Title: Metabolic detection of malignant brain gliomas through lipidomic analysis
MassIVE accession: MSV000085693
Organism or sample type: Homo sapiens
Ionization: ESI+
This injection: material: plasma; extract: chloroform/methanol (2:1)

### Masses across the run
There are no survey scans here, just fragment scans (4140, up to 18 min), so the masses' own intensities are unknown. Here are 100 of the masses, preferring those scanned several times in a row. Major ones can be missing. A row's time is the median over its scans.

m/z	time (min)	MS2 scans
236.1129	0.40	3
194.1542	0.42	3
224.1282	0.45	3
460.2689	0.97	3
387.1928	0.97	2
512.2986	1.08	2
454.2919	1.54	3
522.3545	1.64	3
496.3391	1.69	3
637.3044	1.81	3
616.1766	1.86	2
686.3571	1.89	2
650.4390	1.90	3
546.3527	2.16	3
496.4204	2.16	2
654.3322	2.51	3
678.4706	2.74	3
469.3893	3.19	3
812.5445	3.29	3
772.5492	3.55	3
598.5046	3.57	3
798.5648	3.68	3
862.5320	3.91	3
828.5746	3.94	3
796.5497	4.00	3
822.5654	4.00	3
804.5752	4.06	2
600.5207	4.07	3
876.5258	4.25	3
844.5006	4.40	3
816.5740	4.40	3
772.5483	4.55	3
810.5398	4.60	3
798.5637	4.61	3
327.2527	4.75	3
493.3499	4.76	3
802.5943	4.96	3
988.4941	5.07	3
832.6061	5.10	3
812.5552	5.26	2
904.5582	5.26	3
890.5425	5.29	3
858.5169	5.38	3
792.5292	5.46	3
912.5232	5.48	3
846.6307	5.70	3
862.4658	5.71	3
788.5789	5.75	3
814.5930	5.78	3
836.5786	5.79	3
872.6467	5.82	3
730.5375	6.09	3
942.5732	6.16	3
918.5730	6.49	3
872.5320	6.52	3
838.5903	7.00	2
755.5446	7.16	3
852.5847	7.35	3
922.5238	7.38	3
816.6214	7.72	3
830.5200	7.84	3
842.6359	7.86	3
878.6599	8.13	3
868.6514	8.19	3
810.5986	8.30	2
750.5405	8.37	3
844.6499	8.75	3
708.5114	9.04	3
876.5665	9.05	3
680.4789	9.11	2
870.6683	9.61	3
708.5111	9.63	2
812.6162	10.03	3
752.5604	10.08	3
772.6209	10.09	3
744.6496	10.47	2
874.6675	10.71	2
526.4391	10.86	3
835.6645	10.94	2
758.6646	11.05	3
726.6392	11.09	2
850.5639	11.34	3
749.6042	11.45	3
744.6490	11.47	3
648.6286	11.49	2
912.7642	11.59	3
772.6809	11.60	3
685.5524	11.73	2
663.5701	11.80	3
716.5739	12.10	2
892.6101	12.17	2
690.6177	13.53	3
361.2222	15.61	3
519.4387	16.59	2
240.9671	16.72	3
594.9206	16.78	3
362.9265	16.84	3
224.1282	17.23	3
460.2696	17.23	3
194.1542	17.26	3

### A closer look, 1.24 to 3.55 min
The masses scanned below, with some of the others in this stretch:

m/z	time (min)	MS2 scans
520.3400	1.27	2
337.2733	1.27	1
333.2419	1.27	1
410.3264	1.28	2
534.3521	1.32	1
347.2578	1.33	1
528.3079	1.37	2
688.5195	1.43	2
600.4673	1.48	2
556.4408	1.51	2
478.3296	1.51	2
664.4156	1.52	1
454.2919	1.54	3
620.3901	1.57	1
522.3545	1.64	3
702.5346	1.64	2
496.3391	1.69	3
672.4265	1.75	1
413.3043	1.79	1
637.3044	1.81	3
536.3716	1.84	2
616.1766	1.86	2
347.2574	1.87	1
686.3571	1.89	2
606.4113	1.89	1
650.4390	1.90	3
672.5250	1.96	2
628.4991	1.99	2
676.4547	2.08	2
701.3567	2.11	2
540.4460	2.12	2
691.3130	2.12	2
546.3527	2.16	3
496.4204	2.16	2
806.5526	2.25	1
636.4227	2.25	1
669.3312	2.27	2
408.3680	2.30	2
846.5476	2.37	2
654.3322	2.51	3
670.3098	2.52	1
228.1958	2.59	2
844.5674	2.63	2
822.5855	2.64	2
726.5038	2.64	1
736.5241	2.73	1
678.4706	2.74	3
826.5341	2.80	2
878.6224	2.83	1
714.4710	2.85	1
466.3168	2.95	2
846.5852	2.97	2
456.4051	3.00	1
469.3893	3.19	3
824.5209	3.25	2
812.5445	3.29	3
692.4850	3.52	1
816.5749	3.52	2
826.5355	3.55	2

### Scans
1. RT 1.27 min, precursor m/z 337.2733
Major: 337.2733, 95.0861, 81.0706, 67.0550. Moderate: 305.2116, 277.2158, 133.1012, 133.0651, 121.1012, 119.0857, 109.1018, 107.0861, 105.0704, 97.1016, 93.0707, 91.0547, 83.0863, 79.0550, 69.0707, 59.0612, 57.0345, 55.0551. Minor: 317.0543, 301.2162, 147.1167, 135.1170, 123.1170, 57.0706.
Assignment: Composition C21H37O3+; not identified further. Possibly formed in the source.
Assigned peaks: 337.2733 C21H37O3+ precursor | 277.2158 C18H29O2+ (loss of C3H8O) | 147.1167 C11H15+ | 135.1170 C10H15+ | 133.1012 C10H13+ | 133.0651 C9H9O+ | 123.1170 C9H15+ | 121.1012 C9H13+ | 119.0857 C9H11+ | 109.1018 C8H13+ | 107.0861 C8H11+ | 105.0704 C8H9+ | 97.1016 C7H13+ | 95.0861 C7H11+ | 93.0707 C7H9+ | 91.0547 C7H7+ | 83.0863 C6H11+ | 81.0706 C6H9+ | 79.0550 C6H7+ | 69.0707 C5H9+ | 67.0550 C5H7+ | 57.0706 C4H9+ | 57.0345 C3H5O+ | 55.0551 C4H7+

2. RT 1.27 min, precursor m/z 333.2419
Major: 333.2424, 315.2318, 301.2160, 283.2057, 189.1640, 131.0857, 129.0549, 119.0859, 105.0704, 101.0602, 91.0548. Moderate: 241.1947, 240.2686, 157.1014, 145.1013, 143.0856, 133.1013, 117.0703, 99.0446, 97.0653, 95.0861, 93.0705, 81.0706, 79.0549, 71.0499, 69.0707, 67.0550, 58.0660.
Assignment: Composition C21H33O3+; not identified further.
Assigned peaks: 333.2424 C21H33O3+ precursor | 315.2318 C21H31O2+ (loss of H2O) | 301.2160 C20H29O2+ (loss of CH4O) | 283.2057 C20H27O+ | 241.1947 C18H25+ (loss of C3H8O3) | 189.1640 C14H21+ | 157.1014 C12H13+ | 145.1013 C11H13+ | 143.0856 C11H11+ | 133.1013 C10H13+ | 131.0857 C10H11+ | 129.0549 C6H9O3+ | 119.0859 C9H11+ | 117.0703 C9H9+ | 105.0704 C8H9+ | 101.0602 C5H9O2+ | 99.0446 C5H7O2+ | 97.0653 C6H9O+ | 95.0861 C7H11+ | 93.0705 C7H9+ | 91.0548 C7H7+ | 81.0706 C6H9+ | 79.0549 C6H7+ | 71.0499 C4H7O+ | 69.0707 C5H9+ | 67.0550 C5H7+

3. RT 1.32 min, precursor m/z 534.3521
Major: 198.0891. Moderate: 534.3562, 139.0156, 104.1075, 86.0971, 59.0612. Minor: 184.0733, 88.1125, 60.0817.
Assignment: C27H53NO7P+; most likely C27H53NO7P as [M]+. No structure assigned.
Assigned peaks: 534.3562 C27H53NO7P+ precursor | 198.0891 C6H17NO4P+ | 139.0156 C3H8O4P+ | 104.1075 C5H14NO+ | 86.0971 C5H12N+ | 60.0817 C3H10N+
Possible structures for C27H53NO7P [M]+ (probability): CCCCCC=CCC=CCCCCCCCC(=O)OCC(O)COP(=O)(OC)OCC[N+](C)(C)C (in silico), p=0.16 | CCCCCC=CCC=CCCCCCCCC(=O)OC(CO)COP(=O)(OC)OCC[N+](C)(C)C (in silico), p=0.04 | not listed, p=0.80

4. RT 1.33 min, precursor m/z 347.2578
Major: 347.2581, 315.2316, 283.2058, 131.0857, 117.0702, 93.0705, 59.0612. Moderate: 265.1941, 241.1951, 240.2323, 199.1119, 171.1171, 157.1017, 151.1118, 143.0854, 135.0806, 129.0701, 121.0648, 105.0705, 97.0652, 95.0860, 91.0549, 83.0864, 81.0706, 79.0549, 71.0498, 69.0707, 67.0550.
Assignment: Composition C22H35O3+; not identified further.
Assigned peaks: 347.2581 C22H35O3+ precursor | 315.2316 C21H31O2+ (loss of CH4O) | 283.2058 C20H27O+ | 241.1951 C18H25+ | 171.1171 C13H15+ | 157.1017 C12H13+ | 151.1118 C10H15O+ | 143.0854 C11H11+ | 135.0806 C9H11O+ | 131.0857 C10H11+ | 129.0701 C10H9+ | 121.0648 C8H9O+ | 117.0702 C9H9+ | 105.0705 C8H9+ | 97.0652 C6H9O+ | 95.0860 C7H11+ | 93.0705 C7H9+ | 91.0549 C7H7+ | 83.0864 C6H11+ | 81.0706 C6H9+ | 79.0549 C6H7+ | 71.0498 C4H7O+ | 69.0707 C5H9+ | 67.0550 C5H7+

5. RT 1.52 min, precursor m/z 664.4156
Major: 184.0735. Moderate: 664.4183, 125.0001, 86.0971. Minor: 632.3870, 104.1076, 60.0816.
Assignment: Best ion formula, uncertain: C33H63NO10P+.
Assigned peaks: 664.4183 C33H63NO10P+ precursor | 125.0001 C2H6O4P+ | 86.0971 C5H12N+

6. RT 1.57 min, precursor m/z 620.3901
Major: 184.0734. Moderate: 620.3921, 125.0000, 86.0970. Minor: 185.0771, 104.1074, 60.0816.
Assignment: Composition C31H59NO9P+; not identified further. Likely class: Glycerophospholipids.
Assigned peaks: 620.3921 C31H59NO9P+ precursor | 125.0000 C2H6O4P+ | 104.1074 C5H14NO+ | 86.0970 C5H12N+

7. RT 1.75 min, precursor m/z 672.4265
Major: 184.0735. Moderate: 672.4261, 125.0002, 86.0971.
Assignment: Composition C35H63NO9P+; not identified further.
Assigned peaks: 672.4261 C35H63NO9P+ precursor | 125.0002 C2H6O4P+ | 86.0971 C5H12N+

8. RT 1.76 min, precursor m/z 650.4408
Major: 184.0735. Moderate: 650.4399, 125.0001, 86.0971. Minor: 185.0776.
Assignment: Probably PC 25:1;O, C33H65NO9P, as [M]+.
Assigned peaks: 650.4399 C33H65NO9P+ precursor | 125.0001 C2H6O4P+ | 86.0971 C5H12N+

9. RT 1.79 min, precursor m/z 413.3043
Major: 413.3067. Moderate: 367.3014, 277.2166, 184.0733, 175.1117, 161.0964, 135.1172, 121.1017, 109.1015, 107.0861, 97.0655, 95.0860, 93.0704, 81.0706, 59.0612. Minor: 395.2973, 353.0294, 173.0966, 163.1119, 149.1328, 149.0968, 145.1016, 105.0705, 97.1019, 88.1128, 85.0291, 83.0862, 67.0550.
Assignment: Level 4: C27H41O3+.
Assigned peaks: 413.3067 C27H41O3+ precursor | 395.2973 C27H39O2+ (loss of H2O) | 367.3014 C26H39O+ (loss of CH2O2) | 277.2166 C18H29O2+ | 175.1117 C12H15O+ | 173.0966 C12H13O+ | 163.1119 C11H15O+ | 161.0964 C11H13O+ | 149.1328 C11H17+ | 149.0968 C10H13O+ | 145.1016 C11H13+ | 135.1172 C10H15+ | 121.1017 C9H13+ | 109.1015 C8H13+ | 107.0861 C8H11+ | 105.0705 C8H9+ | 97.1019 C7H13+ | 97.0655 C6H9O+ | 95.0860 C7H11+ | 93.0704 C7H9+ | 85.0291 C4H5O2+ | 83.0862 C6H11+ | 81.0706 C6H9+ | 67.0550 C5H7+

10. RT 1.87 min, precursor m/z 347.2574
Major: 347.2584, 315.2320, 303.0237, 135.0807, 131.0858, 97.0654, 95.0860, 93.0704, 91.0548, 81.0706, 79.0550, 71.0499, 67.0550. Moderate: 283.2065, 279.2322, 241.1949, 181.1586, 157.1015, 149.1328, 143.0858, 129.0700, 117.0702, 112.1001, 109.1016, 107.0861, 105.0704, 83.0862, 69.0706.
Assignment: Mass differences fit CH4O to 315.2320. Fragments with one fitting formula: 157.1015 C12H13+, 149.1328 C11H17+, 143.0858 C11H11+, 131.0858 C10H11+, 129.0700 C10H9+, 117.0702 C9H9+, 109.1016 C8H13+, 107.0861 C8H11+, 105.0704 C8H9+, 95.0860 C7H11+, 93.0704 C7H9+, 91.0548 C7H7+, 83.0862 C6H11+, 81.0706 C6H9+, 79.0550 C6H7+, 71.0499 C4H7O+, 69.0706 C5H9+, 67.0550 C5H7+. No formula scored well. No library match.

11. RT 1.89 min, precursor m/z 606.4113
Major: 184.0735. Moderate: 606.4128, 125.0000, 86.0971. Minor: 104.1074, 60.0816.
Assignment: C31H61NO8P+; most likely C31H60NO8P as [M+H]+. No structure assigned.
Assigned peaks: 606.4128 C31H61NO8P+ precursor | 125.0000 C2H6O4P+ | 86.0971 C5H12N+

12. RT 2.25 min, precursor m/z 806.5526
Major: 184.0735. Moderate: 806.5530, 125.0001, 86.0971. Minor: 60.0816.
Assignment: Composition C42H81NO11P+; not identified further.
Assigned peaks: 806.5530 C42H81NO11P+ precursor | 125.0001 C2H6O4P+ | 86.0971 C5H12N+

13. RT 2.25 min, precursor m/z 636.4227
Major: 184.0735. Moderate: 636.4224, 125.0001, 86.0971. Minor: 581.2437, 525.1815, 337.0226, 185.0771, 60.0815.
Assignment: Composition C32H63NO9P+; not identified further.
Assigned peaks: 636.4224 C32H63NO9P+ precursor | 125.0001 C2H6O4P+ | 86.0971 C5H12N+

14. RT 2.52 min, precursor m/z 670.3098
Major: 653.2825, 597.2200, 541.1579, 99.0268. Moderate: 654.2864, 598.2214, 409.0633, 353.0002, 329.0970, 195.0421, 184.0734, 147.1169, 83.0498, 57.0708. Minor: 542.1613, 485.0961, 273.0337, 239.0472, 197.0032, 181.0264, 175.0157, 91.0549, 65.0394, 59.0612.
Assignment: Best formula C28H49N5O10S as [M+Na]+; not identified further.
Assigned peaks: 653.2825 C28H46N4NaO10S+ (loss of NH3) | 597.2200 C24H38N4NaO10S+ (loss of C4H11N) | 541.1579 C20H30N4NaO10S+ | 485.0961 C16H22N4NaO10S+ | 147.1169 C11H15+ | 99.0268 C5H7S+ | 83.0498 C5H7O+ | 59.0612 C2H7N2+ | 57.0708 C4H9+

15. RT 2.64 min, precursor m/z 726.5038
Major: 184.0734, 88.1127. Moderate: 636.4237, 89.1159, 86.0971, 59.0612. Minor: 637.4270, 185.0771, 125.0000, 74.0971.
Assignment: [M+H]+ of PC 32:4, C40H72NO8P (rule-based lipid annotation).
Assigned peaks: 125.0000 C2H6O4P+ | 88.1127 C5H14N+ | 86.0971 C5H12N+ | 74.0971 C4H12N+

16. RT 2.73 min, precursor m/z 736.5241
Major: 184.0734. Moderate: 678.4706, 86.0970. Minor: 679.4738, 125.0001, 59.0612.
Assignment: Lipid: PC O-34:6 (C42H74NO7P, [M+H]+).
Assigned peaks: 125.0001 C2H6O4P+ | 86.0970 C5H12N+

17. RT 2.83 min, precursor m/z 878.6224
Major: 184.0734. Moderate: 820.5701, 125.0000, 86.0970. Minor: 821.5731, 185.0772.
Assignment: [M+H]+ of PC 42:6;O, C50H88NO9P.
Assigned peaks: 820.5701 C47H81O9P+• | 125.0000 C2H6O4P+ | 86.0970 C5H12N+

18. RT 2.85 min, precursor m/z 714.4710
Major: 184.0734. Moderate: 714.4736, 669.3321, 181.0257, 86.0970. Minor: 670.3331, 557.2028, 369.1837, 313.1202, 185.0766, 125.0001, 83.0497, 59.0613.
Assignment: Composition C38H69NO9P+; not identified further. Likely class: Glycerophospholipids.
Assigned peaks: 714.4736 C38H69NO9P+ precursor | 369.1837 C19H30O5P+ | 181.0257 C5H10O5P+ | 125.0001 C2H6O4P+ | 86.0970 C5H12N+

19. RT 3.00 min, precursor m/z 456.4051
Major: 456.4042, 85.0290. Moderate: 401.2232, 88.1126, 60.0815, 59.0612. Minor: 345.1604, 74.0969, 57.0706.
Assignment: Lipid: CAR 20:0 (C27H53NO4, [M+H]+).
Assigned peaks: 456.4042 C27H54NO4+ precursor | 88.1126 C5H14N+ | 85.0290 C4H5O2+ | 74.0969 C4H12N+ | 60.0815 C3H10N+ | 57.0706 C4H9+

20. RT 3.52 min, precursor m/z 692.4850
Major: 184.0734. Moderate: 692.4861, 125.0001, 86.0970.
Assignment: Composition C36H71NO9P+; not identified further.
Assigned peaks: 692.4861 C36H71NO9P+ precursor | 125.0001 C2H6O4P+ | 86.0970 C5H12N+

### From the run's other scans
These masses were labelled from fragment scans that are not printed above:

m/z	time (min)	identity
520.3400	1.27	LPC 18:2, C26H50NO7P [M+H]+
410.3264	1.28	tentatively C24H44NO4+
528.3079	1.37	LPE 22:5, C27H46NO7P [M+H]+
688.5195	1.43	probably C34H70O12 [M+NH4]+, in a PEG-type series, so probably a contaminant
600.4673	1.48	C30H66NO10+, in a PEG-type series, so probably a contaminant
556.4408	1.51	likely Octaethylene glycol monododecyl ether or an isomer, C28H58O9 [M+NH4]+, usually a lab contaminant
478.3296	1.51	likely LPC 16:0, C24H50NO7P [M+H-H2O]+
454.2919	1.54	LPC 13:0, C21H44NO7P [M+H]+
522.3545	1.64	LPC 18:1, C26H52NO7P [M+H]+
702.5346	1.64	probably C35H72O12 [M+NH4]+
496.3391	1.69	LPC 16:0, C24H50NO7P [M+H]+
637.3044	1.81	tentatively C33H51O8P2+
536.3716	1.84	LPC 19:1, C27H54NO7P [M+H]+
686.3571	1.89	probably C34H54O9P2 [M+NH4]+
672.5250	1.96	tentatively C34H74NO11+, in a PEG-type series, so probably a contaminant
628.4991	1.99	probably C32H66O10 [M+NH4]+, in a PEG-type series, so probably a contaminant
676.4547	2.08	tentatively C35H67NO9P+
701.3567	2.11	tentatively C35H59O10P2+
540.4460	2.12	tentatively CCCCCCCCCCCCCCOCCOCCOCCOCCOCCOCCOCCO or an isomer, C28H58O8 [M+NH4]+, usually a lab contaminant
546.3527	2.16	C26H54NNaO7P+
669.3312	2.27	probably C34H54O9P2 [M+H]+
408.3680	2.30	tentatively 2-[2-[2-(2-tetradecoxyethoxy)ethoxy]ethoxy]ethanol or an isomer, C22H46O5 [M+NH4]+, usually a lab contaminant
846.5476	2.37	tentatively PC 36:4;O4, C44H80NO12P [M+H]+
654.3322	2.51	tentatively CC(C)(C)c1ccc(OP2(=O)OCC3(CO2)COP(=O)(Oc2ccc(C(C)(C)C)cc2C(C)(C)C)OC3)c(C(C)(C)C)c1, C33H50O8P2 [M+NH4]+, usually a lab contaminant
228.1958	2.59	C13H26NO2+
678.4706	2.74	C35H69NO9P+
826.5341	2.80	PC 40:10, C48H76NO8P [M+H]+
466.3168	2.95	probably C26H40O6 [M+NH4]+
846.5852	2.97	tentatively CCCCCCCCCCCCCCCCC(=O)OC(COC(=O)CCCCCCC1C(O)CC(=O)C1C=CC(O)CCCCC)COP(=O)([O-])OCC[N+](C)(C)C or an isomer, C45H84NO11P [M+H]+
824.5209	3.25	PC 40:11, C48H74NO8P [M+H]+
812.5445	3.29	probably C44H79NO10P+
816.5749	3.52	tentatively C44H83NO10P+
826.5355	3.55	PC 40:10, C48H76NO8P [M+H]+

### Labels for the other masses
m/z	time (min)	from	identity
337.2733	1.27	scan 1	C21H37O3+
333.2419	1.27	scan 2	C21H33O3+
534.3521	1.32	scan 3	probably C27H53NO7P [M]+
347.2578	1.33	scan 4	C22H35O3+
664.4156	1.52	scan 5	tentatively C33H63NO10P+
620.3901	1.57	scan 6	C31H59NO9P+
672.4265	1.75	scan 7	C35H63NO9P+
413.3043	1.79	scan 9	C27H41O3+
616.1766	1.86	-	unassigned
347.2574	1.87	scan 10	unassigned
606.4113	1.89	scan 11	probably C31H60NO8P [M+H]+
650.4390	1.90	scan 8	likely PC 25:1;O, C33H65NO9P [M]+
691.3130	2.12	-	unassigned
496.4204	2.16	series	likely an ethoxylated polymer, in a series 44.026 Da apart in neutral mass
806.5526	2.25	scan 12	C42H81NO11P+
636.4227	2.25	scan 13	C32H63NO9P+
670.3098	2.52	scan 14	probably C28H49N5O10S [M+Na]+
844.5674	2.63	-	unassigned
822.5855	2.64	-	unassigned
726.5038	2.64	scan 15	PC 32:4, C40H72NO8P [M+H]+
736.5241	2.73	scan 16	PC O-34:6, C42H74NO7P [M+H]+
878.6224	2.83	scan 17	PC 42:6;O, C50H88NO9P [M+H]+
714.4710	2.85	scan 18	C38H69NO9P+
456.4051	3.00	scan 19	CAR 20:0, C27H53NO4 [M+H]+
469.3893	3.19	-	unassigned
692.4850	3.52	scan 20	C36H71NO9P+